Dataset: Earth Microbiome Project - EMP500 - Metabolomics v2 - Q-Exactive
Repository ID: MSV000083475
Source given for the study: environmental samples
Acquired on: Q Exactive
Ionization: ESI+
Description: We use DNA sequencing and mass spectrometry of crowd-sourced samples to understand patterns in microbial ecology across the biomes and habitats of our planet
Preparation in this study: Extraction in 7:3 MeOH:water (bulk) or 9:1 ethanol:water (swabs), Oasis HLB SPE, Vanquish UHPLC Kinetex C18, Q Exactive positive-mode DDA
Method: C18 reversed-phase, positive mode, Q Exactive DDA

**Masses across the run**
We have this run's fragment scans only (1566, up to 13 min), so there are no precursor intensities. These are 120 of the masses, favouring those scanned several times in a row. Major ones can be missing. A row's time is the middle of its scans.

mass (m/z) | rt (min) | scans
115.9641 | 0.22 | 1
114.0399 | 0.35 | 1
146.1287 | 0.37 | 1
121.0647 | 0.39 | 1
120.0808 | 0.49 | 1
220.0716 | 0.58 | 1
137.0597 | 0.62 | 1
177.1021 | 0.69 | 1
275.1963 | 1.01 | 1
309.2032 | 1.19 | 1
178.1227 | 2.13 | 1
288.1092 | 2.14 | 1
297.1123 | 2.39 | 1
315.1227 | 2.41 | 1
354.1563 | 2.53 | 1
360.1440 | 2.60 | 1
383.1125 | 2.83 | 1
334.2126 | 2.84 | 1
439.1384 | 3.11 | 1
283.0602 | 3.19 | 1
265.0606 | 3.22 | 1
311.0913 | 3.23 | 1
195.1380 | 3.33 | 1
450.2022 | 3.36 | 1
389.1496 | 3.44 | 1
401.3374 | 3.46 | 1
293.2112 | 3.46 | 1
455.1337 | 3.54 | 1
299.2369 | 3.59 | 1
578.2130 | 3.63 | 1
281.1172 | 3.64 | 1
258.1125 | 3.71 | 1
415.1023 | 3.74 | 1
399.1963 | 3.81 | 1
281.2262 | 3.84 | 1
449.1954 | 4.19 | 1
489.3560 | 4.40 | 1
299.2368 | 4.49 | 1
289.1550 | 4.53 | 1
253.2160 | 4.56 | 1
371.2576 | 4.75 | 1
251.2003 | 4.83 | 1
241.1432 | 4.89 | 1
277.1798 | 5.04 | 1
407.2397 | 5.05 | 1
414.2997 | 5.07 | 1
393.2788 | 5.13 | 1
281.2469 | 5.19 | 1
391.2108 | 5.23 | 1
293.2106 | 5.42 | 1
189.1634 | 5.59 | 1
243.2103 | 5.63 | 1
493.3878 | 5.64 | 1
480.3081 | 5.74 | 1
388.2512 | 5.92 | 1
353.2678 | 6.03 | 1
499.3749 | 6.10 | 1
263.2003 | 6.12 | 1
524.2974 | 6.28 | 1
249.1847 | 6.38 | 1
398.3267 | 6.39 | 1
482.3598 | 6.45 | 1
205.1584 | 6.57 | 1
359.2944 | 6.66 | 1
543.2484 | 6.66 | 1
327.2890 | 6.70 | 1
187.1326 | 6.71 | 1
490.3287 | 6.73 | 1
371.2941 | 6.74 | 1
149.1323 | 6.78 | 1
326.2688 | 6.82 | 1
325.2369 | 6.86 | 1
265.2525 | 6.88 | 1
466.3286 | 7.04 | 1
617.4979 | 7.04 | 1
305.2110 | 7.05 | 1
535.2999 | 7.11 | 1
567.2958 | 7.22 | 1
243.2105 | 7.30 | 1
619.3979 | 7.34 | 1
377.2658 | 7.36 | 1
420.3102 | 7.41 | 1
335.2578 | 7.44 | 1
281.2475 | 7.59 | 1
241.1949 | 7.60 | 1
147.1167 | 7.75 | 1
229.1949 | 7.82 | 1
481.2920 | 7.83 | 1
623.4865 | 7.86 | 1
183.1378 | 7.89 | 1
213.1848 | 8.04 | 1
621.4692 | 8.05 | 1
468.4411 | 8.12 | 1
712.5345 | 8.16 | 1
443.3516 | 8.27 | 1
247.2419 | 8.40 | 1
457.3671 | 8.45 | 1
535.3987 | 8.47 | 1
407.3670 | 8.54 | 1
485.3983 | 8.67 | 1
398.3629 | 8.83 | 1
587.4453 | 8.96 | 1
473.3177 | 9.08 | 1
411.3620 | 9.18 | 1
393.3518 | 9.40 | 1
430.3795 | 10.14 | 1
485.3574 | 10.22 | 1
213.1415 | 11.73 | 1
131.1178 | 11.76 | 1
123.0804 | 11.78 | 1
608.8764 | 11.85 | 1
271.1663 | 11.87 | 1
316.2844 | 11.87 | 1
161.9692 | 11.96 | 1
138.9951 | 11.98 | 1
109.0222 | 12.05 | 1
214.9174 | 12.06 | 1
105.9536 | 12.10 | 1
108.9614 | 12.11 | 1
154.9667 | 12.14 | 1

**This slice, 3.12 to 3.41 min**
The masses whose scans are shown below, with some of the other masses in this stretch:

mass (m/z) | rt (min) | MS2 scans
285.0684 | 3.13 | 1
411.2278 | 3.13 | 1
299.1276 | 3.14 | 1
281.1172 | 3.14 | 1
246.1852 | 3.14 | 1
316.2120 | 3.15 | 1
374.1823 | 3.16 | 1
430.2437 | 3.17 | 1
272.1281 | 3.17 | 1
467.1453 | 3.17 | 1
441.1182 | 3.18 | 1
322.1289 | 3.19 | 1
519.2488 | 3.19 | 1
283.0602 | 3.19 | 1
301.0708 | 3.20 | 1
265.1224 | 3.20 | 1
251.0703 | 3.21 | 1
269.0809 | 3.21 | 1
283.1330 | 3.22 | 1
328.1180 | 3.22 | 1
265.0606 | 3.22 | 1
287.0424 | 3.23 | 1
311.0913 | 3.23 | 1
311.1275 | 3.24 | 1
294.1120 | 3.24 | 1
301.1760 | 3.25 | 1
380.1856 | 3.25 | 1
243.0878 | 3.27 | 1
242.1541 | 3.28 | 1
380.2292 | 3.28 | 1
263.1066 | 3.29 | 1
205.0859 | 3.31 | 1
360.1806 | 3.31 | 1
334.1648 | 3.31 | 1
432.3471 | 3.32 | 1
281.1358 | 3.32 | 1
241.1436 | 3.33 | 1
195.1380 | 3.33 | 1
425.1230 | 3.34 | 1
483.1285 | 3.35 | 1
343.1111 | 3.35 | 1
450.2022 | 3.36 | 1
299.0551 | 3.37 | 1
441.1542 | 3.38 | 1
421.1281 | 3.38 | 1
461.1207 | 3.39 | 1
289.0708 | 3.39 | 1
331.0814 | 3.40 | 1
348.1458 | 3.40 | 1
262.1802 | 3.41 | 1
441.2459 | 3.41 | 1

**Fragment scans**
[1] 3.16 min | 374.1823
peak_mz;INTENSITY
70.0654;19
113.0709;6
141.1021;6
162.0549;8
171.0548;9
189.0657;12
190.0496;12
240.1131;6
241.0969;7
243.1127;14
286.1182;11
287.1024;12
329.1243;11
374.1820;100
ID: Best ion formula, uncertain: C18H24N5O4+. Estimated probability 0.77.
Peak formulas, by exact mass: 374.1820 C18H24N5O4+ precursor; 329.1243 C16H17N4O4+; 287.1024 C15H15N2O4+; 286.1182 C15H16N3O3+; 243.1127 C14H15N2O2+; 241.0969 C14H13N2O2+; 240.1131 C14H14N3O+; 190.0496 C10H8NO3+; 189.0657 C10H9N2O2+; 171.0548 C10H7N2O+; 162.0549 C9H8NO2+; 141.1021 C7H13N2O+; 113.0709 C5H9N2O+; 70.0654 C4H8N+

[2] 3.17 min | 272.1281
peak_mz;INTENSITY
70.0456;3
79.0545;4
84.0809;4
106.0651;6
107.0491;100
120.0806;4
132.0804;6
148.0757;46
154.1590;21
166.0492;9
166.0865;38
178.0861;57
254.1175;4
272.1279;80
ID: Composition C16H18NO3+; not identified further. Estimated probability 0.99.
Peak formulas, by exact mass: 272.1279 C16H18NO3+ precursor; 254.1175 C16H16NO2+; 178.0861 C10H12NO2+; 166.0865 C9H12NO2+; 166.0492 C8H8NO3+; 148.0757 C9H10NO+; 132.0804 C9H10N+; 120.0806 C8H10N+; 107.0491 C7H7O+; 106.0651 C7H8N+; 79.0545 C6H7+

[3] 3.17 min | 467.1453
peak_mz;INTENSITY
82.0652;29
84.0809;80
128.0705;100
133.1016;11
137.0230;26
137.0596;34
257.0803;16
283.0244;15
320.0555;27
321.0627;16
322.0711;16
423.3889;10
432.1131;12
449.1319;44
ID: Fragments with one fitting formula: 137.0596 C8H9O2+, 128.0705 C6H10NO2+, 84.0809 C5H10N+, 82.0652 C5H8N+. Possible markers: 84.0809 (lysine or pipecolate immonium). No confident formula. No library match.

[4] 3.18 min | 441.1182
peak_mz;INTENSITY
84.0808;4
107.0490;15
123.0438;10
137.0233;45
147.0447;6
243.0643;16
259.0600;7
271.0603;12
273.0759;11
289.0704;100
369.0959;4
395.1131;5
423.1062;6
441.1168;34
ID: Composition C23H21O9+; not identified further. Estimated probability 0.97. Class: Flavonoids.
Peak formulas, by exact mass: 441.1168 C23H21O9+ precursor; 423.1062 C23H19O8+; 395.1131 C22H19O7+; 369.0959 C20H17O7+; 289.0704 C15H13O6+; 273.0759 C15H13O5+; 271.0603 C15H11O5+; 259.0600 C14H11O5+; 243.0643 C14H11O4+; 147.0447 C9H7O2+; 137.0233 C7H5O3+; 123.0438 C7H7O2+; 107.0490 C7H7O+

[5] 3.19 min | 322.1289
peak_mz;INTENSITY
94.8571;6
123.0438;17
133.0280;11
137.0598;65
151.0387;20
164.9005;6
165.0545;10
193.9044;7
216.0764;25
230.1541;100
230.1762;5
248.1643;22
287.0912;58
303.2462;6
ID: Losses from the precursor: H2O + NH3 to 287.0912. Candidate ion formulas, none certain: C16H20NO6+, score 0.56; C8H26N3O6P2+, score 0.18. Assuming C16H20NO6+: peaks explained: 287.0912 C16H15O5+, 165.0545 C9H9O3+, 151.0387 C8H7O3+, 137.0598 C8H9O2+, 133.0280 C8H5O2+, 123.0438 C7H7O2+. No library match.

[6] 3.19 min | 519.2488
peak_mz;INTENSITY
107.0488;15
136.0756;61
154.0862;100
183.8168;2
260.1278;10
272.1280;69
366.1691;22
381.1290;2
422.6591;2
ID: Candidate ion formulas, none certain: C30H35N2O6+, score 0.66. Assuming C30H35N2O6+: fragments: 366.1691 C22H24NO4+, 272.1280 C16H18NO3+, 260.1278 C15H18NO3+, 154.0862 C8H12NO2+, 136.0756 C8H10NO+, 107.0488 C7H7O+. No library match.

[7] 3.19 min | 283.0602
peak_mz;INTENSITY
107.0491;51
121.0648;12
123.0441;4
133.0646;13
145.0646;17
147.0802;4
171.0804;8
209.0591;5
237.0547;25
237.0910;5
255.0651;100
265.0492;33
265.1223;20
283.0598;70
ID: Composition C16H11O5+; not identified further. Estimated probability 1.00.
Peak formulas, by exact mass: 283.0598 C16H11O5+ precursor; 265.0492 C16H9O4+; 255.0651 C15H11O4+; 237.0547 C15H9O3+; 209.0591 C14H9O2+

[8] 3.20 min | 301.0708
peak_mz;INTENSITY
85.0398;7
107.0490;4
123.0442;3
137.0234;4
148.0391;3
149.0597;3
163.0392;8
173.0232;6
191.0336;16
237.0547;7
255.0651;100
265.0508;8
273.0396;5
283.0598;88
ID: Composition C16H13O6+; not identified further. Estimated probability 1.00.
Peak formulas, by exact mass: 283.0598 C16H11O5+; 273.0396 C14H9O6+; 255.0651 C15H11O4+; 237.0547 C15H9O3+; 191.0336 C10H7O4+; 163.0392 C9H7O3+; 137.0234 C7H5O3+; 107.0490 C7H7O+

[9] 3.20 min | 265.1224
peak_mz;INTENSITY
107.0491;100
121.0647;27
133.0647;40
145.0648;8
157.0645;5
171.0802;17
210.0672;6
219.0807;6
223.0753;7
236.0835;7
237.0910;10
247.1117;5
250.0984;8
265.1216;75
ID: Composition C18H17O2+; not identified further. Estimated probability 1.00.
Peak formulas, by exact mass: 265.1216 C18H17O2+ precursor; 247.1117 C18H15O+; 237.0910 C16H13O2+; 223.0753 C15H11O2+; 219.0807 C16H11O+; 171.0802 C12H11O+; 157.0645 C11H9O+; 145.0648 C10H9O+; 133.0647 C9H9O+; 121.0647 C8H9O+; 107.0491 C7H7O+

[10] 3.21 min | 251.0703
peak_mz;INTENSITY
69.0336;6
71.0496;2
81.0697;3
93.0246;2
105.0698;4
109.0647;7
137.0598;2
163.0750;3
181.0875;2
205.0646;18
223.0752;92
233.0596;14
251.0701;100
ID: Composition C16H11O3+; not identified further. Estimated probability 1.00.
Peak formulas, by exact mass: 251.0701 C16H11O3+ precursor; 233.0596 C16H9O2+; 223.0752 C15H11O2+; 205.0646 C15H9O+; 69.0336 C4H5O+

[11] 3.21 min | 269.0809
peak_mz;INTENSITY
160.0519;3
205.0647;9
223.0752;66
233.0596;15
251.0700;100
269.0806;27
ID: Composition C16H13O4+; not identified further. Estimated probability 1.00.
Peak formulas, by exact mass: 269.0806 C16H13O4+ precursor; 251.0700 C16H11O3+; 233.0596 C16H9O2+; 223.0752 C15H11O2+; 205.0647 C15H9O+

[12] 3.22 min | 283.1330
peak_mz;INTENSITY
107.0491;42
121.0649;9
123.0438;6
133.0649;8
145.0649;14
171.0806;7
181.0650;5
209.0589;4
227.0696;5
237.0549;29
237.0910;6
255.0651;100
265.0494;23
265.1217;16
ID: Best ion formula, uncertain: C18H19O3+. Much of the strong signal is not assigned to this ion.

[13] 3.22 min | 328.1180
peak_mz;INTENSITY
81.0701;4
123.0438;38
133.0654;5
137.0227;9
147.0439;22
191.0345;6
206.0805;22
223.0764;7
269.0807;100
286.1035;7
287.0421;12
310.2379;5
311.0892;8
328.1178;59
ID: Composition C18H18NO5+; not identified further. Estimated probability 0.97.
Peak formulas, by exact mass: 328.1178 C18H18NO5+ precursor; 269.0807 C16H13O4+; 206.0805 C11H12NO3+; 191.0345 C10H7O4+; 147.0439 C9H7O2+; 137.0227 C7H5O3+; 133.0654 C9H9O+; 123.0438 C7H7O2+; 81.0701 C6H9+

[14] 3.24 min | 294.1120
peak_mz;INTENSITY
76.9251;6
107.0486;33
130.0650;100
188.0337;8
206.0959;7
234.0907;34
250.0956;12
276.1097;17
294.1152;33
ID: Composition C18H16NO3+; not identified further. Estimated probability 0.99.
Peak formulas, by exact mass: 294.1152 C18H16NO3+ precursor; 234.0907 C16H12NO+; 206.0959 C15H12N+; 188.0337 C10H6NO3+; 130.0650 C9H8N+; 107.0486 C7H7O+

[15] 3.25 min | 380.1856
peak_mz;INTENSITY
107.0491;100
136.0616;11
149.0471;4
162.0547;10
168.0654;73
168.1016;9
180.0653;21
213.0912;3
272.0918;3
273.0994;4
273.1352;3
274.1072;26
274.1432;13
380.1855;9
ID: Best ion formula, uncertain: C23H26NO4+. Estimated probability 0.56.
Peak formulas, by exact mass: 380.1855 C23H26NO4+ precursor; 274.1432 C16H20NO3+; 274.1072 C15H16NO4+; 180.0653 C9H10NO3+; 168.1016 C9H14NO2+; 168.0654 C8H10NO3+; 162.0547 C9H8NO2+; 107.0491 C7H7O+

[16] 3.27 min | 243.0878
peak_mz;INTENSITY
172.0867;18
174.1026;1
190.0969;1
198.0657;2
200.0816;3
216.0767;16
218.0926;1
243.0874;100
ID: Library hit: lumichrome; C12H10N4O2; [M+H]+; Cc1cc2nc3nc(O)nc(O)c3nc2cc1C. (Pteridines and derivatives).
Peak formulas, by exact mass: 243.0874 C12H11N4O2+ precursor; 216.0767 C11H10N3O2+; 200.0816 C11H10N3O+; 198.0657 C11H8N3O+; 172.0867 C10H10N3+

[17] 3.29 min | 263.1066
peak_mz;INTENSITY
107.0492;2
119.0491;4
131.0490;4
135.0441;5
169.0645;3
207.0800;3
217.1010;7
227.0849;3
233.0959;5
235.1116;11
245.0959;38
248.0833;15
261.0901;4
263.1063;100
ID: Composition C18H15O2+; not identified further. Estimated probability 1.00.
Peak formulas, by exact mass: 263.1063 C18H15O2+ precursor; 248.0833 C17H12O2+•; 245.0959 C18H13O+; 235.1116 C17H15O+; 233.0959 C17H13O+; 227.0849 C18H11+; 217.1010 C17H13+; 207.0800 C15H11O+; 169.0645 C12H9O+; 135.0441 C8H7O2+; 131.0490 C9H7O+; 119.0491 C8H7O+; 107.0492 C7H7O+

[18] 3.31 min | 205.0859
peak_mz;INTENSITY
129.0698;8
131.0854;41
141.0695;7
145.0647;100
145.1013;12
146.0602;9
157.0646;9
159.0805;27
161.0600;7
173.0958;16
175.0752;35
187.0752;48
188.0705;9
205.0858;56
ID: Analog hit: 1-[3-hydroxy-2-(2-hydroxypropan-2-yl)-2,3-dihydro-1-benzofuran-5-yl]ethanone | CC(=O)c1ccc2c(c1)C(O)C(C(C)(C)O)O2 | [M+H-H2O]+ | delta -14.0157 | -CH2. Ion formula C12H13O3+. The link is tentative.
Peak formulas, by exact mass: 205.0858 C12H13O3+ precursor; 187.0752 C12H11O2+; 175.0752 C11H11O2+; 161.0600 C10H9O2+; 159.0805 C11H11O+; 157.0646 C11H9O+; 145.0647 C10H9O+; 141.0695 C11H9+; 131.0854 C10H11+; 129.0698 C10H9+

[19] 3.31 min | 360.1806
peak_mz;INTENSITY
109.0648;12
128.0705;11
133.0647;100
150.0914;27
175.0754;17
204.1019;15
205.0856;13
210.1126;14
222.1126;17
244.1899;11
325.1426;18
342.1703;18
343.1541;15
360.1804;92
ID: Best ion formula, uncertain: C20H26NO5+. Estimated probability 0.70.
Peak formulas, by exact mass: 360.1804 C20H26NO5+ precursor; 343.1541 C20H23O5+; 342.1703 C20H24NO4+; 325.1426 C20H21O4+; 222.1126 C12H16NO3+; 210.1126 C11H16NO3+; 205.0856 C12H13O3+; 204.1019 C12H14NO2+; 175.0754 C11H11O2+; 150.0914 C9H12NO+; 133.0647 C9H9O+; 128.0705 C6H10NO2+; 109.0648 C7H9O+

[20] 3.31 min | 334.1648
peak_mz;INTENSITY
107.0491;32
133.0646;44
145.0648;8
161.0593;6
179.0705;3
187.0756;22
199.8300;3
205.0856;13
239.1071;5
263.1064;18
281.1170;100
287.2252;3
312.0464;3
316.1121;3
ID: Composition C18H24NO5+; not identified further. Estimated probability 1.00.
Peak formulas, by exact mass: 281.1170 C18H17O3+; 263.1064 C18H15O2+; 239.1071 C16H15O2+; 205.0856 C12H13O3+; 187.0756 C12H11O2+; 161.0593 C10H9O2+; 145.0648 C10H9O+; 133.0646 C9H9O+; 107.0491 C7H7O+

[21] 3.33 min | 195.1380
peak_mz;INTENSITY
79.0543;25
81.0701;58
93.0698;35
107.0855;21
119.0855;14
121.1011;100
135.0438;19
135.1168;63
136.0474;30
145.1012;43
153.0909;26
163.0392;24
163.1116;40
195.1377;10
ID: Composition C12H19O2+; not identified further. Estimated probability 1.00.
Peak formulas, by exact mass: 195.1377 C12H19O2+ precursor; 163.1116 C11H15O+; 153.0909 C9H13O2+; 145.1012 C11H13+; 119.0855 C9H11+; 107.0855 C8H11+; 93.0698 C7H9+; 81.0701 C6H9+; 79.0543 C6H7+

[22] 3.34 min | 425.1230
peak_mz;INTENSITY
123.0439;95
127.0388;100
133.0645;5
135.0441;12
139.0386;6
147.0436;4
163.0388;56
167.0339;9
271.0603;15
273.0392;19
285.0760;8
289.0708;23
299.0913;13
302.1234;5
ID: Composition C23H21O8+; not identified further. Estimated probability 0.91.
Peak formulas, by exact mass: 299.0913 C17H15O5+; 289.0708 C15H13O6+; 285.0760 C16H13O5+; 273.0392 C14H9O6+; 271.0603 C15H11O5+; 167.0339 C8H7O4+; 163.0388 C9H7O3+; 147.0436 C9H7O2+; 139.0386 C7H7O3+; 135.0441 C8H7O2+; 133.0645 C9H9O+; 127.0388 C6H7O3+; 123.0439 C7H7O2+

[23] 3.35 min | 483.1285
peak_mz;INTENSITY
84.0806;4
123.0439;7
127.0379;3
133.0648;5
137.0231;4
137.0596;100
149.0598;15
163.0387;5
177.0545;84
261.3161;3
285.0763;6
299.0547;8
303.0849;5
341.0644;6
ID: Ion C25H23O10+, likely [M+H]+ of C25H22O10; structure open. Estimated probability 0.96.
Peak formulas, by exact mass: 341.0644 C18H13O7+; 299.0547 C16H11O6+; 285.0763 C16H13O5+; 177.0545 C10H9O3+; 163.0387 C9H7O3+; 149.0598 C9H9O2+; 137.0596 C8H9O2+; 133.0648 C9H9O+; 123.0439 C7H7O2+

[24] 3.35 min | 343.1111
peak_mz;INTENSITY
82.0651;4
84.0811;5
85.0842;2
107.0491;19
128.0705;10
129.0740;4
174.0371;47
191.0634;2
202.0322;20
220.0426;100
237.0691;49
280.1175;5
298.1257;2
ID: Best ion formula, uncertain: C18H19N2O3S+. Estimated probability 0.55.
Peak formulas, by exact mass: 237.0691 C11H13N2O2S+; 220.0426 C11H10NO2S+; 202.0322 C11H8NOS+; 174.0371 C10H8NS+; 128.0705 C6H10NO2+; 107.0491 C7H7O+; 84.0811 C5H10N+; 82.0651 C5H8N+

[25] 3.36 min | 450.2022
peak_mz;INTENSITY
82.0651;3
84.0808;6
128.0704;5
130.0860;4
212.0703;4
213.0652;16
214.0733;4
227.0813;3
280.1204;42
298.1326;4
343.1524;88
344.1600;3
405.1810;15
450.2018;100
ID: Losses from the precursor: CH3NO to 405.1810. Candidate ion formulas, none certain: C25H28N3O5+, score 0.72. If right, neutral C25H27N3O5, [M+H]+. Assuming C25H28N3O5+: fragments: 405.1810 C24H25N2O4+, 298.1326 C20H16N3+, 213.0652 C12H9N2O2+, 212.0703 C13H10NO2+, 128.0704 C6H10NO2+, 84.0808 C5H10N+. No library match.

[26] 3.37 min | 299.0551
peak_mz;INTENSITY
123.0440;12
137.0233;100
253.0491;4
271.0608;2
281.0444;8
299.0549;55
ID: Composition C16H11O6+; not identified further. Estimated probability 0.97.
Peak formulas, by exact mass: 299.0549 C16H11O6+ precursor; 281.0444 C16H9O5+; 253.0491 C15H9O4+; 137.0233 C7H5O3+

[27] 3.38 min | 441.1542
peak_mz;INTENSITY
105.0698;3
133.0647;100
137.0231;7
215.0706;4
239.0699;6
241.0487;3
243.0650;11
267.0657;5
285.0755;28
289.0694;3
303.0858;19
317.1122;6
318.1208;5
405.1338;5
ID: Best ion formula, uncertain: C24H25O8+. Estimated probability 0.82.
Peak formulas, by exact mass: 405.1338 C24H21O6+; 303.0858 C16H15O6+; 285.0755 C16H13O5+; 267.0657 C16H11O4+; 243.0650 C14H11O4+; 239.0699 C15H11O3+; 137.0231 C7H5O3+; 133.0647 C9H9O+

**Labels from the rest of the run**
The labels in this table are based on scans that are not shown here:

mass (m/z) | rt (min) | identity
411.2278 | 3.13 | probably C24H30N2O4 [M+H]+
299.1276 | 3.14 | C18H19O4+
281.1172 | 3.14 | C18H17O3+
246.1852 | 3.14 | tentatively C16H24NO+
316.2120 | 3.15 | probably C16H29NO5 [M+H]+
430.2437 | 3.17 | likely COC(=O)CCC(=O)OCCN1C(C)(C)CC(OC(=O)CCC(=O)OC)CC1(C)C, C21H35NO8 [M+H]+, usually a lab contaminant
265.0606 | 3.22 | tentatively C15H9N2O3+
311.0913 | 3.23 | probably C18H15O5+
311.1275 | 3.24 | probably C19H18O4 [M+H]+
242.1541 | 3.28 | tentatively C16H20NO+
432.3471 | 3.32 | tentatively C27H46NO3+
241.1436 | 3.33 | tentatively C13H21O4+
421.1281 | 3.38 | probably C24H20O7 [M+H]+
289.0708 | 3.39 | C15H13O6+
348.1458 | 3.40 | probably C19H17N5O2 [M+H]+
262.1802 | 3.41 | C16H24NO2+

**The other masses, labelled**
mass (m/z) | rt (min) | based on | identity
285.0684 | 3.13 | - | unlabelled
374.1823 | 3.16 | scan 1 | tentatively C18H24N5O4+
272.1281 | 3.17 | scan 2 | C16H18NO3+
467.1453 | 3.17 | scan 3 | unlabelled
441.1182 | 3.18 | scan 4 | C23H21O9+
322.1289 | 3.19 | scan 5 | unlabelled
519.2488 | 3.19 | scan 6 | unlabelled
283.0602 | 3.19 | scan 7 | C16H11O5+
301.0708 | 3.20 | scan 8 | C16H13O6+
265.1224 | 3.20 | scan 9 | C18H17O2+
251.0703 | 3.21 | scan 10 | C16H11O3+
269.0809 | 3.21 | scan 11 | C16H13O4+
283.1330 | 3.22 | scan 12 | tentatively C18H19O3+ (the spectrum may be mixed)
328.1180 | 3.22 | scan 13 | C18H18NO5+
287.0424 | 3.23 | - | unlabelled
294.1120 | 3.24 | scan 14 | C18H16NO3+
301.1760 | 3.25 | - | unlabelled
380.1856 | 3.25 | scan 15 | tentatively C23H26NO4+
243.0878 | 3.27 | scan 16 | putatively lumichrome, C12H10N4O2 [M+H]+
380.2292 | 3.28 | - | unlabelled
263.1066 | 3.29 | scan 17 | C18H15O2+
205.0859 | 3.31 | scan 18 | C12H13O3+
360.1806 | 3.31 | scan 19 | tentatively C20H26NO5+
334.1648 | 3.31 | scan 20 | C18H24NO5+
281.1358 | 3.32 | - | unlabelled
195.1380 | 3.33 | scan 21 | C12H19O2+
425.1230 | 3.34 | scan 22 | C23H21O8+
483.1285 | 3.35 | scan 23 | probably C25H22O10 [M+H]+
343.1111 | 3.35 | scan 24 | tentatively C18H19N2O3S+
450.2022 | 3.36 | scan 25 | unlabelled
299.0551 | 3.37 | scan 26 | C16H11O6+
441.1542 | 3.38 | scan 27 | tentatively C24H25O8+
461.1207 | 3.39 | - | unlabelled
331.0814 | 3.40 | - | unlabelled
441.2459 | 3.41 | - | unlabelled